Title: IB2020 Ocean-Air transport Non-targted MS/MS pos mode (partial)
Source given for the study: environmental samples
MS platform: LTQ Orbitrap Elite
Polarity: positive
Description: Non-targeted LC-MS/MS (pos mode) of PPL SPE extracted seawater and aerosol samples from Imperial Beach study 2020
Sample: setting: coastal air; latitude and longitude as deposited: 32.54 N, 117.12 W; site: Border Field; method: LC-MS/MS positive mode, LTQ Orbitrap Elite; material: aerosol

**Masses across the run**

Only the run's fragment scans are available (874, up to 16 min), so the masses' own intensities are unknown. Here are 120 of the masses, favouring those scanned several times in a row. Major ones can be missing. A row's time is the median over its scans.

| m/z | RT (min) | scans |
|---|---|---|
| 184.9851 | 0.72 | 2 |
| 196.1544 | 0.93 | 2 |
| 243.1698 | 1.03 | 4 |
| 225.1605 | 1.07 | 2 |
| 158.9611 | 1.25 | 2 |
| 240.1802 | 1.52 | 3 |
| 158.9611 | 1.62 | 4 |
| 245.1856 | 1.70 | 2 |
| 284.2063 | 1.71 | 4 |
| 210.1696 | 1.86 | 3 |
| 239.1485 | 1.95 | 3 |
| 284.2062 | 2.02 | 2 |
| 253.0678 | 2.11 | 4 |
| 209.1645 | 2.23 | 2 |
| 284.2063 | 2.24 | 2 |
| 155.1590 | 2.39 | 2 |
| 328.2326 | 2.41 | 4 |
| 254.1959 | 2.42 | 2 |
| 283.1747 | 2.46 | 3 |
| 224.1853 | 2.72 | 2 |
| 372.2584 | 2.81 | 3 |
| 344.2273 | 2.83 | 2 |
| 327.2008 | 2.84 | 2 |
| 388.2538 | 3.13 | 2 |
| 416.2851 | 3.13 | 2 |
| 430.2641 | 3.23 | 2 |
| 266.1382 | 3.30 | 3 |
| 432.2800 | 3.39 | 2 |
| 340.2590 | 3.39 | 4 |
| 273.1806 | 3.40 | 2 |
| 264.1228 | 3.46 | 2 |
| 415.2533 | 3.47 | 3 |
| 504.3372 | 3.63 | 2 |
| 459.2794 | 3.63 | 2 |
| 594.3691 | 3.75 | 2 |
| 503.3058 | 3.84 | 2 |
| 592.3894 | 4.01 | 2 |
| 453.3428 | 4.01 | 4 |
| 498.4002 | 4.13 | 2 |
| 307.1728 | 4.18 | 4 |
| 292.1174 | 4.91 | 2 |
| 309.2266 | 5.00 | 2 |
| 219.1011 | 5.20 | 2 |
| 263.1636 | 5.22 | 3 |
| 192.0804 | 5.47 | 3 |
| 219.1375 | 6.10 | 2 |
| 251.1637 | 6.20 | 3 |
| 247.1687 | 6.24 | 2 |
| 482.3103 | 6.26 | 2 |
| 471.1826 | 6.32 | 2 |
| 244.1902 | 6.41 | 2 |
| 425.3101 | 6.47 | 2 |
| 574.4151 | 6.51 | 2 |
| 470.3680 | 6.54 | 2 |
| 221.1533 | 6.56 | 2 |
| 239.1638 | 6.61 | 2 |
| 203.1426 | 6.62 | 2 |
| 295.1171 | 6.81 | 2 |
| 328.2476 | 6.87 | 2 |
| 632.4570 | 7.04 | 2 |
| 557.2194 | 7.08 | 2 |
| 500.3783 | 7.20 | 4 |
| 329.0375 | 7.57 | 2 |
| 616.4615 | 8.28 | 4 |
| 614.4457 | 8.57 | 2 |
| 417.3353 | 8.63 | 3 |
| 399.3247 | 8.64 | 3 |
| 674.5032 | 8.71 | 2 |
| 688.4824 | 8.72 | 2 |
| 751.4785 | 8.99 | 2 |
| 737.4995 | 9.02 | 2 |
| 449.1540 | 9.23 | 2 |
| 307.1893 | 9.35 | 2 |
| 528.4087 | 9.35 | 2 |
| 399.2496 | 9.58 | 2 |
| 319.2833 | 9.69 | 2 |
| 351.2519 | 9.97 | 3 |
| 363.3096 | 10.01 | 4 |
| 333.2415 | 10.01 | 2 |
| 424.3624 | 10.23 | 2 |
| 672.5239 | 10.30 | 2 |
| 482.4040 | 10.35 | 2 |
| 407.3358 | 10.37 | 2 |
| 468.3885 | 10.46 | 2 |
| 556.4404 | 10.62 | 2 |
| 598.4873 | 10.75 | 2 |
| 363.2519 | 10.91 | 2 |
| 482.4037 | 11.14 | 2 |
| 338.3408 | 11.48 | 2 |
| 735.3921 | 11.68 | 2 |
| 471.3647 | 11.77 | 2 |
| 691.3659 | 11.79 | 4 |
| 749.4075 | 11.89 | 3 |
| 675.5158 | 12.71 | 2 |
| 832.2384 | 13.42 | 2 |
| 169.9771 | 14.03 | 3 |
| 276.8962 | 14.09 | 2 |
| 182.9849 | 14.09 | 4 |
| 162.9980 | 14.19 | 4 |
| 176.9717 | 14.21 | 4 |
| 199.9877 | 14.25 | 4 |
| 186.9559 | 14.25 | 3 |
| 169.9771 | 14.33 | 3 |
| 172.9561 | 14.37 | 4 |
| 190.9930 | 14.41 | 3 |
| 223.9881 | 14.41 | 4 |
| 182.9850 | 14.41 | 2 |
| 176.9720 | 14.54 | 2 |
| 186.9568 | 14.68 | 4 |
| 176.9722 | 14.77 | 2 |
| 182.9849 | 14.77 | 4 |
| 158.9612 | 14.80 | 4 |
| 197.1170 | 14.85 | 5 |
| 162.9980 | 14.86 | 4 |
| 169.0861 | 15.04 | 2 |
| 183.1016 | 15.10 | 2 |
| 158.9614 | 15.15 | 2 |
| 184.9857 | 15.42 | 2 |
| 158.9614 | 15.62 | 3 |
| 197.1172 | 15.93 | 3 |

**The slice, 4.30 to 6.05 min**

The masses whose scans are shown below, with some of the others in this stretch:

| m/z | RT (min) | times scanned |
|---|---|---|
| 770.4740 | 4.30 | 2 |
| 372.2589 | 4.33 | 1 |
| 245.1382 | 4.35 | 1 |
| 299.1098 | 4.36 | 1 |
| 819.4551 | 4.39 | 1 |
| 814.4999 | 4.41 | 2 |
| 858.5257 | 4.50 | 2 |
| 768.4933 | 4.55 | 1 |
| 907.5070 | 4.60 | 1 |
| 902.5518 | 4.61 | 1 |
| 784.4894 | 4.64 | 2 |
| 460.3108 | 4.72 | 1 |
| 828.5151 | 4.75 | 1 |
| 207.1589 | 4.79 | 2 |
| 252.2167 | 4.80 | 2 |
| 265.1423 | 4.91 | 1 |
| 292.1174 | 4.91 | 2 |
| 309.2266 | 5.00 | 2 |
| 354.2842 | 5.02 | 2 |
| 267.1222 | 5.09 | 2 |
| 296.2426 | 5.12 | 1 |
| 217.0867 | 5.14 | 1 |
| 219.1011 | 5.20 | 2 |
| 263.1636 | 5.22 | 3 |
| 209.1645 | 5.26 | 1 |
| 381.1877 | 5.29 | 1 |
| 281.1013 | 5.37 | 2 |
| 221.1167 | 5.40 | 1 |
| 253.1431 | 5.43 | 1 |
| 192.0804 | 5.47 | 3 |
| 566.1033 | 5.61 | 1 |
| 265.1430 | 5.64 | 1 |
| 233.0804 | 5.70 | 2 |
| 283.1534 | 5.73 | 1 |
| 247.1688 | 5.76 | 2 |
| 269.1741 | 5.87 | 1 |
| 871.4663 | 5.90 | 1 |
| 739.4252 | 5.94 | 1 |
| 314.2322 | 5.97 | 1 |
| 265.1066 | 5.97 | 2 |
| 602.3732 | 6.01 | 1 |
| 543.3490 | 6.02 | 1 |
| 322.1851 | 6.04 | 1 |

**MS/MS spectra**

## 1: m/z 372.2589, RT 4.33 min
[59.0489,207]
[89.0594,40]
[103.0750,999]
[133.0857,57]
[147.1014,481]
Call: Likely COCCOCCOCCOCCOCCOCCOCCOC (C16H34O8, [M+NH4]+). Likely class: Organooxygen compounds.
Candidates for C16H34O8 [M+NH4]+, with the chance of each:
  COCCOCCOCCOCCOCCOCCOCCOC, p=79%
  other, p=21%
Annotated peaks:
  59.0489 C3H7O+
  89.0594 C4H9O2+ (*COCCOC)
  103.0750 C5H11O2+ (*CCOCCOC)
  133.0857 C6H13O3+ (*COCCOCCOC)
  147.1014 C7H15O3+ (*CCOCCOCCOC)

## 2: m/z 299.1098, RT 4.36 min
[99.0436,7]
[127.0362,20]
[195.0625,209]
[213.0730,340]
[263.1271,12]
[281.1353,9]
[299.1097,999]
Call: Likely 3R-[3R-(3R-Hydroxybutyryloxy)-butyryloxy)buteric acid, CC(O)CC(=O)OC(C)CC(=O)OC(C)CC(=O)O (C12H20O7, [M+Na]+).
Candidates for C12H20O7 [M+Na]+, with the chance of each:
  3R-[3R-(3R-Hydroxybutyryloxy)-butyryloxy)buteric acid, CC(O)CC(=O)OC(C)CC(=O)OC(C)CC(=O)O, p=71%
  other, p=29%
Annotated peaks:
  127.0362 C4H8NaO3+ (C8H12O4 lost)
  195.0625 C8H12NaO4+ (C4H8O3 lost)
  213.0730 C8H14NaO5+ (C4H6O2 lost)
  299.1097 C12H20NaO7+ precursor

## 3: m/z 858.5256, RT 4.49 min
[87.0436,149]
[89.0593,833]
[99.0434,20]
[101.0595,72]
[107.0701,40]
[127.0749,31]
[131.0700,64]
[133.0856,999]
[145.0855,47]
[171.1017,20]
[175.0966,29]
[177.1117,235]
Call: Best ion formula, uncertain: C37H80NO20+.
Annotated peaks:
  87.0436 C4H7O2+
  89.0593 C4H9O2+
  101.0595 C5H9O2+
  107.0701 C4H11O3+
  131.0700 C6H11O3+
  133.0856 C6H13O3+
  145.0855 C7H13O3+
  177.1117 C8H17O4+

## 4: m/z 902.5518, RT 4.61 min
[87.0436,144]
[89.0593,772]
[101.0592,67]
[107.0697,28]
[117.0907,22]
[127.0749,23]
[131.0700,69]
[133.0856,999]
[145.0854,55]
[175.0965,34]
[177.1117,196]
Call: Best ion formula, uncertain: C39H84NO21+.
Annotated peaks:
  87.0436 C4H7O2+
  89.0593 C4H9O2+
  101.0592 C5H9O2+
  131.0700 C6H11O3+
  133.0856 C6H13O3+
  145.0854 C7H13O3+
  177.1117 C8H17O4+

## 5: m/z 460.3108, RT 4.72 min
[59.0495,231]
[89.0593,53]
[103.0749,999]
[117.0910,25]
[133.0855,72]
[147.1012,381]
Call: Likely COCCOCCOCCOCCOCCOCCOCCOCCOCCOC (C20H42O10, [M+NH4]+). Likely class: Organooxygen compounds.
Candidates for C20H42O10 [M+NH4]+, with the chance of each:
  COCCOCCOCCOCCOCCOCCOCCOCCOCCOC, p=73%
  other, p=27%
Annotated peaks:
  59.0495 C3H7O+
  89.0593 C4H9O2+ (*COCCOC)
  103.0749 C5H11O2+ (*CCOCCOC)
  133.0855 C6H13O3+ (*COCCOCCOC)
  147.1012 C7H15O3+ (*CCOCCOCCOC)

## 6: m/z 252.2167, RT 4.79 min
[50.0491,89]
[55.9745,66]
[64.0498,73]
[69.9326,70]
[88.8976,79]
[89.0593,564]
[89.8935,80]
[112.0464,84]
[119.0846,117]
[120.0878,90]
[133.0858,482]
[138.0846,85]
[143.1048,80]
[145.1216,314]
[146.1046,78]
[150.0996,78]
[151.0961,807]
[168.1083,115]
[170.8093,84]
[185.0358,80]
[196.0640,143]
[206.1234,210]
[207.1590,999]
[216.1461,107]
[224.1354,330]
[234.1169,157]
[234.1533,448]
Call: C12H30NO4+; most likely C12H26O4 as [M+NH4]+. No structure assigned. Likely class: Organooxygen compounds.
Annotated peaks:
  89.0593 C4H9O2+
  119.0846 C9H11+
  133.0858 C6H13O3+
  151.0961 C6H15O4+ (C6H15N lost)
  207.1590 C10H23O4+ (C2H7N lost)

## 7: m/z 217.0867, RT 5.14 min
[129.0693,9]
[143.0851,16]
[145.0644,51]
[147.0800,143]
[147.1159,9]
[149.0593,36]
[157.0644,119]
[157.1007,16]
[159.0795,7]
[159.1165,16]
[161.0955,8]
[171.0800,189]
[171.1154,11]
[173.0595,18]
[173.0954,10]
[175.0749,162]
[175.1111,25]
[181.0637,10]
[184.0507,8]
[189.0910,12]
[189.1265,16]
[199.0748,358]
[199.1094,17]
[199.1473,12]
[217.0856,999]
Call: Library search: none. No confident formula. Mass differences fit H2O to 199.0748, C2H2O to 175.0749, CH2O2 to 171.0800, C2H4O2 to 157.0644.

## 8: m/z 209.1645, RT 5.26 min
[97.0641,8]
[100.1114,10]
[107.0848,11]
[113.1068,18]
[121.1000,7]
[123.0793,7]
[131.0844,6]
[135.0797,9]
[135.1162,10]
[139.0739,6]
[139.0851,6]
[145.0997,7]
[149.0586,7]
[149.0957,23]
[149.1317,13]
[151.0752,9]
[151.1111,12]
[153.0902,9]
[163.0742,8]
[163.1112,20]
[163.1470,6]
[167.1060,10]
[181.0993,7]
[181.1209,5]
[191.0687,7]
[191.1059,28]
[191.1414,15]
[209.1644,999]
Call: Best ion formula, uncertain: C12H21N2O+.
Annotated peaks:
  97.0641 C6H9O+ (C6H12N2 lost)
  100.1114 C6H14N+ (C6H7NO lost)
  107.0848 C8H11+ (C4H10N2O lost)
  113.1068 C6H13N2+ (C6H8O lost)
  121.1000 C9H13+ (C3H8N2O lost)
  123.0793 C8H11O+ (C4H10N2 lost)
  131.0844 C10H11+
  135.0797 C9H11O+ (C3H10N2 lost)
  135.1162 C10H15+ (C2H6N2O lost)
  149.0957 C10H13O+ (C2H8N2 lost)
  149.1317 C11H17+ (CH4N2O lost)
  151.1111 C10H15O+ (C2H6N2 lost)
  163.1112 C11H15O+ (CH6N2 lost)
  209.1644 C12H21N2O+ precursor

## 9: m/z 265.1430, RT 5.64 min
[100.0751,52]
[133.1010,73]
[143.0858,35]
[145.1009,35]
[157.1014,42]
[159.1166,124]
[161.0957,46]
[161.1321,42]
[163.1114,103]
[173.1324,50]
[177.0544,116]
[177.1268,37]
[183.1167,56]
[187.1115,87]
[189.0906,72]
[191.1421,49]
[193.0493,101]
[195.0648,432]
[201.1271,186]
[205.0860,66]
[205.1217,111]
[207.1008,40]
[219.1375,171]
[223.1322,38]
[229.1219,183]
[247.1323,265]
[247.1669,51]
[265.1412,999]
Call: C15H21O4+; most likely C15H20O4 as [M+H]+. No structure assigned.
Annotated peaks:
  133.1010 C10H13+ (C5H8O4 lost)
  143.0858 C11H11+ (C4H10O4 lost)
  145.1009 C11H13+ (C4H8O4 lost)
  157.1014 C12H13+ (C3H8O4 lost)
  159.1166 C12H15+ (C3H6O4 lost)
  161.0957 C11H13O+ (C4H8O3 lost)
  161.1321 C12H17+ (C3H4O4 lost)
  163.1114 C11H15O+ (C4H6O3 lost)
  173.1324 C13H17+ (C2H4O4 lost)
  177.0544 C10H9O3+ (C5H12O lost)
  177.1268 C12H17O+ (C3H4O3 lost)
  183.1167 C14H15+
  187.1115 C13H15O+ (C2H6O3 lost)
  189.0906 C12H13O2+ (C3H8O2 lost)
  191.1421 C13H19O+ (C2H2O3 lost)
  193.0493 C10H9O4+ (C5H12 lost)
  195.0648 C10H11O4+ (C5H10 lost)
  201.1271 C14H17O+ (CH2O2 + H2O lost)
  205.0860 C12H13O3+ (C3H8O lost)
  205.1217 C13H17O2+ (C2H4O2 lost)
  207.1008 C12H15O3+ (C3H6O lost)
  219.1375 C14H19O2+ (CH2O2 lost)
  223.1322 C13H19O3+ (C2H2O lost)
  229.1219 C15H17O2+ (2 H2O lost)
  247.1323 C15H19O3+ (H2O lost)
  265.1412 C15H21O4+ precursor

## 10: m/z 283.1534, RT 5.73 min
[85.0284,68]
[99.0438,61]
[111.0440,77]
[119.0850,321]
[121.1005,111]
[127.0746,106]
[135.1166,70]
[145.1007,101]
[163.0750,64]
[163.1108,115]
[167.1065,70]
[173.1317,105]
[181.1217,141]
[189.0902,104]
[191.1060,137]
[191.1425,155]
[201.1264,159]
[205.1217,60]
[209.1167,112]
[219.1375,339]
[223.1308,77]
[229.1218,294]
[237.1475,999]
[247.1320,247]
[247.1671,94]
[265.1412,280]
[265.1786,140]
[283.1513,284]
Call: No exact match. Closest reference: 3-[4-methyl-1-(2-methylpropanoyl)-3-oxocyclohexyl]butanoic acid, CC(C)C(=O)C1(C(C)CC(=O)O)CCC(C)C(=O)C1 ([M+H]+ 269.1747), shifted by +13.9793 (+O -H2). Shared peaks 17, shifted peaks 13. Formula C15H22O5, [M+H]+. The formula is firmer than the structure.
Annotated peaks:
  85.0284 C4H5O2+ (C11H18O3 lost)
  119.0850 C9H11+ (C6H12O5 lost)
  121.1005 C9H13+ (C6H10O5 lost)
  127.0746 C7H11O2+ (C8H12O3 lost)
  135.1166 C10H15+ (C5H8O5 lost)
  145.1007 C11H13+ (C4H10O5 lost)
  163.0750 C10H11O2+ (C5H12O3 lost)
  163.1108 C11H15O+ (C4H8O4 lost)
  167.1065 C10H15O2+ (C5H8O3 lost)
  173.1317 C13H17+ (C2H6O5 lost)
  181.1217 C11H17O2+ (C4H6O3 lost)
  189.0902 C12H13O2+
  191.1060 C12H15O2+ (C3H8O3 lost)
  191.1425 C13H19O+ (C2H4O4 lost)
  201.1264 C14H17O+
  205.1217 C13H17O2+ (C2H6O3 lost)
  209.1167 C12H17O3+ (C3H6O2 lost)
  219.1375 C14H19O2+ (CH2O2 + H2O lost)
  229.1218 C15H17O2+ (3 H2O lost)
  237.1475 C14H21O3+ (CH2O2 lost)
  247.1320 C15H19O3+ (2 H2O lost)
  283.1513 C15H23O5+ precursor

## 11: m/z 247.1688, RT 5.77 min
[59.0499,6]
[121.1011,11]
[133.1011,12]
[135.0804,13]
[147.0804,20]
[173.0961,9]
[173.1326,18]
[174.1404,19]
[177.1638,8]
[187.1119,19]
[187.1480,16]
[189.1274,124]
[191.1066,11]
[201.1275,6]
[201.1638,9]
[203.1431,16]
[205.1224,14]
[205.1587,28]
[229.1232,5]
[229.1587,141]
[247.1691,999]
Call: Composition C16H23O2+; not identified further.
Annotated peaks:
  59.0499 C3H7O+ (C13H16O lost)
  121.1011 C9H13+ (C7H10O2 lost)
  133.1011 C10H13+ (C6H10O2 lost)
  135.0804 C9H11O+ (C7H12O lost)
  147.0804 C10H11O+ (C6H12O lost)
  173.0961 C12H13O+ (C4H10O lost)
  173.1326 C13H17+ (C3H6O2 lost)
  174.1404 C13H18+•
  177.1638 C13H21+ (C3H2O2 lost)
  187.1119 C13H15O+ (C3H8O lost)
  187.1480 C14H19+ (C2H4O2 lost)
  189.1274 C13H17O+ (C3H6O lost)
  191.1066 C12H15O2+ (C4H8 lost)
  201.1275 C14H17O+ (C2H6O lost)
  201.1638 C15H21+ (CH2O2 lost)
  203.1431 C14H19O+ (C2H4O lost)
  205.1224 C13H17O2+ (C3H6 lost)
  205.1587 C14H21O+ (C2H2O lost)
  229.1587 C16H21O+ (H2O lost)
  247.1691 C16H23O2+ precursor

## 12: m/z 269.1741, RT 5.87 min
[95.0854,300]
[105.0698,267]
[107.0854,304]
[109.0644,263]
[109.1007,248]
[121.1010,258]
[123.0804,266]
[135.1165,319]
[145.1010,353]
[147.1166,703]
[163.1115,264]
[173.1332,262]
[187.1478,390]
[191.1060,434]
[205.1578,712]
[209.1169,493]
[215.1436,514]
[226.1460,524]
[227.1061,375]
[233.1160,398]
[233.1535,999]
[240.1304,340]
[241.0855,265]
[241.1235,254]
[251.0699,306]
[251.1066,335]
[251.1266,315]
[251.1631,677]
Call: Composition C15H25O4+; not identified further.
Annotated peaks:
  95.0854 C7H11+ (C8H14O4 lost)
  105.0698 C8H9+ (C7H16O4 lost)
  107.0854 C8H11+ (C7H14O4 lost)
  109.0644 C7H9O+ (C8H16O3 lost)
  109.1007 C8H13+ (C7H12O4 lost)
  121.1010 C9H13+ (C6H12O4 lost)
  123.0804 C8H11O+ (C7H14O3 lost)
  135.1165 C10H15+ (C5H10O4 lost)
  145.1010 C11H13+
  147.1166 C11H15+ (C4H10O4 lost)
  163.1115 C11H15O+ (C4H10O3 lost)
  187.1478 C14H19+
  191.1060 C12H15O2+
  205.1578 C14H21O+ (CH2O2 + H2O lost)
  209.1169 C12H17O3+ (C3H8O lost)
  233.1535 C15H21O2+ (2 H2O lost)
  251.1631 C15H23O3+ (H2O lost)

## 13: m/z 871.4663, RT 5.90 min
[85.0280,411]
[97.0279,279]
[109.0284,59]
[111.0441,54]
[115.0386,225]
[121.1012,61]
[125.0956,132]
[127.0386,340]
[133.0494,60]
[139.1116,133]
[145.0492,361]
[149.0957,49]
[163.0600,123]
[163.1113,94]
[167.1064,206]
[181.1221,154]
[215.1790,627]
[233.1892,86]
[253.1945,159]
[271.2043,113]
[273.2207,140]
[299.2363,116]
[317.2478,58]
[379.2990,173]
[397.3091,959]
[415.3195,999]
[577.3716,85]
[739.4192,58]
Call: Composition C44H71O17+; not identified further.
Annotated peaks:
  85.0280 C4H5O2+
  97.0279 C5H5O2+
  109.0284 C6H5O2+
  111.0441 C6H7O2+
  115.0386 C5H7O3+
  121.1012 C9H13+
  125.0956 C8H13O+
  127.0386 C6H7O3+
  133.0494 C5H9O4+
  139.1116 C9H15O+
  145.0492 C6H9O4+
  149.0957 C10H13O+
  163.0600 C6H11O5+
  163.1113 C11H15O+
  167.1064 C10H15O2+
  181.1221 C11H17O2+
  215.1790 C16H23+
  233.1892 C16H25O+
  253.1945 C19H25+
  271.2043 C19H27O+
  273.2207 C19H29O+
  299.2363 C21H31O+
  379.2990 C27H39O+
  397.3091 C27H41O2+
  415.3195 C27H43O3+
  577.3716 C33H53O8+

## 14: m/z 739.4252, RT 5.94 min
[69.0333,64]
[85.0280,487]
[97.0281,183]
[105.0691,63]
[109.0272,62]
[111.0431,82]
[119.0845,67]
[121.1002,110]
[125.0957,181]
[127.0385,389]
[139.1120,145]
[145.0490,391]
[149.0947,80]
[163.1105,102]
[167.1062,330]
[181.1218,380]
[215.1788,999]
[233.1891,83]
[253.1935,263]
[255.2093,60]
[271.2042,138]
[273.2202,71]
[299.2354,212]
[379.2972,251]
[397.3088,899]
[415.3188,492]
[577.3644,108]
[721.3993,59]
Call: [M+H]+ of C39H62O13; a weak lead is Melongoside F, CC1CCC2(OC1)OC1CC3C4CC=C5CC(OC6OC(CO)C(O)C(O)C6OC6OC(CO)C(O)C(O)C6O)CCC5(C)C4CCC3(C)C1C2C or something close to it. Likely class: Steroids and steroid derivatives.
Annotated peaks:
  69.0333 C4H5O+
  85.0280 C4H5O2+
  97.0281 C5H5O2+
  105.0691 C8H9+
  109.0272 C6H5O2+
  111.0431 C6H7O2+
  119.0845 C9H11+
  121.1002 C9H13+
  125.0957 C8H13O+
  127.0385 C6H7O3+
  139.1120 C9H15O+
  145.0490 C6H9O4+
  149.0947 C10H13O+
  163.1105 C11H15O+
  167.1062 C10H15O2+
  181.1218 C11H17O2+
  215.1788 C16H23+
  233.1891 C16H25O+
  253.1935 C19H25+
  255.2093 C19H27+
  271.2042 C19H27O+
  273.2202 C19H29O+
  299.2354 C21H31O+
  379.2972 C27H39O+
  397.3088 C27H41O2+
  415.3188 C27H43O3+

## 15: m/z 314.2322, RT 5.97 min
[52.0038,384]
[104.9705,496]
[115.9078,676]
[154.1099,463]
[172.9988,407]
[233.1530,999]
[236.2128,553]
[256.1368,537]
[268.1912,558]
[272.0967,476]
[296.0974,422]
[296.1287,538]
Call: Best ion formula, uncertain: C17H32NO4+.

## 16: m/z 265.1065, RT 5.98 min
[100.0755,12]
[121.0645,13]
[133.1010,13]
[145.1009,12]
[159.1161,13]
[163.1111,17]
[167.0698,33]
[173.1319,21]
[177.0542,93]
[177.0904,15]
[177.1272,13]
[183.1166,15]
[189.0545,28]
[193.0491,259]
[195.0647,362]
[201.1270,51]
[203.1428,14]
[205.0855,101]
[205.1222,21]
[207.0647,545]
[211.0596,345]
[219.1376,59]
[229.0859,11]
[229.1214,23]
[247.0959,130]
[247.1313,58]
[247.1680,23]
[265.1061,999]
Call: Composition C14H17O5+; not identified further.
Annotated peaks:
  167.0698 C9H11O3+ (C5H6O2 lost)
  177.0542 C10H9O3+ (C4H8O2 lost)
  189.0545 C11H9O3+ (C3H8O2 lost)
  193.0491 C10H9O4+ (C4H8O lost)
  195.0647 C10H11O4+ (C4H6O lost)
  205.0855 C12H13O3+ (C2H4O2 lost)
  207.0647 C11H11O4+ (C3H6O lost)
  211.0596 C10H11O5+ (C4H6 lost)
  247.0959 C14H15O4+ (H2O lost)
  265.1061 C14H17O5+ precursor

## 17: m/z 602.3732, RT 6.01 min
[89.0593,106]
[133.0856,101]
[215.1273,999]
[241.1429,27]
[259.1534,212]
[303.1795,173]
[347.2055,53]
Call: C27H56NO13+; most likely C27H52O13 as [M+NH4]+. No structure assigned.
Candidates for C27H52O13 [M+NH4]+, with the chance of each:
  O=C(O)CCCCCCCC(=O)OCCOCCOCCOCCOCCOCCOCCOCCOCCO (in silico), p=15%
  O=C(CCCCCCCC(=O)OCCOCCOCCOCCOCCO)OCCOCCOCCOCCO (in silico), p=7%
  other, p=78%
Annotated peaks:
  89.0593 C4H9O2+
  133.0856 C6H13O3+
  215.1273 C11H19O4+
  259.1534 C13H23O5+
  303.1795 C15H27O6+

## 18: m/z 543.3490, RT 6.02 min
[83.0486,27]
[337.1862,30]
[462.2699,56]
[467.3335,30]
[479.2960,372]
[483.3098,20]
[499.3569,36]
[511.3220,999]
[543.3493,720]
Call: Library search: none. No confident formula. Mass differences fit CH4O to 511.3220.

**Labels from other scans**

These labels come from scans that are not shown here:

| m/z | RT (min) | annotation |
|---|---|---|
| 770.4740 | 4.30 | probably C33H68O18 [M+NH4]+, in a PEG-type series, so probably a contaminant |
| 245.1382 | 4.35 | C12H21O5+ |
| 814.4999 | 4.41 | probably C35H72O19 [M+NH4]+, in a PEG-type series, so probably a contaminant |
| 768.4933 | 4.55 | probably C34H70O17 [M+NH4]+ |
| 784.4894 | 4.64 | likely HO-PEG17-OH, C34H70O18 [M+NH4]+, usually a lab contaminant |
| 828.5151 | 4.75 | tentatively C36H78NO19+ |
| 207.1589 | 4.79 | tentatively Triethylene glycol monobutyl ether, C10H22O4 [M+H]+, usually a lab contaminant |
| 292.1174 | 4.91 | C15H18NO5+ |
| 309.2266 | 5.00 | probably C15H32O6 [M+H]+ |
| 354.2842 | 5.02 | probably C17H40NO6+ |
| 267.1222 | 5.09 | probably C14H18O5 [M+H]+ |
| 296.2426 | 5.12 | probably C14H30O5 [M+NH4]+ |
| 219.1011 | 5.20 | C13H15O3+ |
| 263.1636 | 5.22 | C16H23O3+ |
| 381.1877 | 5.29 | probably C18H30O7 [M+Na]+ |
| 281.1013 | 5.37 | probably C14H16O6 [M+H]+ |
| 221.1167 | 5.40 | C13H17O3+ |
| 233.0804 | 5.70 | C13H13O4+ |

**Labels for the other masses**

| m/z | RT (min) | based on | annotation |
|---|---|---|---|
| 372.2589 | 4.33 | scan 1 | likely COCCOCCOCCOCCOCCOCCOCCOC, C16H34O8 [M+NH4]+, usually a lab contaminant |
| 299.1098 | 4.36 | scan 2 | likely 3R-[3R-(3R-Hydroxybutyryloxy)-butyryloxy)buteric acid, C12H20O7 [M+Na]+ |
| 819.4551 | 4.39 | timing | probably [M+Na]+ of the molecule that gives 814.4999 (C35H72O19), in a PEG-type series, so probably a contaminant |
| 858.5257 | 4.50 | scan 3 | tentatively C37H80NO20+, in a PEG-type series, so probably a contaminant |
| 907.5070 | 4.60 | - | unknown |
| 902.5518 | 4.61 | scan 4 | tentatively C39H84NO21+, in a PEG-type series, so probably a contaminant |
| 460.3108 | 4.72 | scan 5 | likely COCCOCCOCCOCCOCCOCCOCCOCCOCCOC, C20H42O10 [M+NH4]+, usually a lab contaminant |
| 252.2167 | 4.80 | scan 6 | probably C12H26O4 [M+NH4]+ |
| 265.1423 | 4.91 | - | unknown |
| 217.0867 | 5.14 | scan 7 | unknown |
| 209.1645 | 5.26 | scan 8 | tentatively C12H21N2O+ |
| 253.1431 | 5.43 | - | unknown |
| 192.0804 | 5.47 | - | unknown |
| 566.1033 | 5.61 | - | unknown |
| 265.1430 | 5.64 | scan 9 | probably C15H20O4 [M+H]+ |
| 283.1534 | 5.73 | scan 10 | probably C15H22O5 [M+H]+ |
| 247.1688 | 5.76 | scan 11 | C16H23O2+ |
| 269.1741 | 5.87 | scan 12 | C15H25O4+ |
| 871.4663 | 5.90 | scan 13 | C44H71O17+ |
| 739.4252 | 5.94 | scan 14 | tentatively Melongoside F or an isomer, C39H62O13 [M+H]+ |
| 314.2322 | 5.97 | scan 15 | tentatively C17H32NO4+ |
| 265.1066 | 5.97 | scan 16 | C14H17O5+ |
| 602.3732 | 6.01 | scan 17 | probably C27H52O13 [M+NH4]+ |
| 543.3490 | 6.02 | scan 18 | unknown |
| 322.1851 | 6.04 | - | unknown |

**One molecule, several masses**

- At 4.41 min, 2 masses probably come from one molecule, C35H72O19, in a PEG-type series, so probably a contaminant: 814.4999 [M+NH4]+ and 819.4551 [M+Na]+.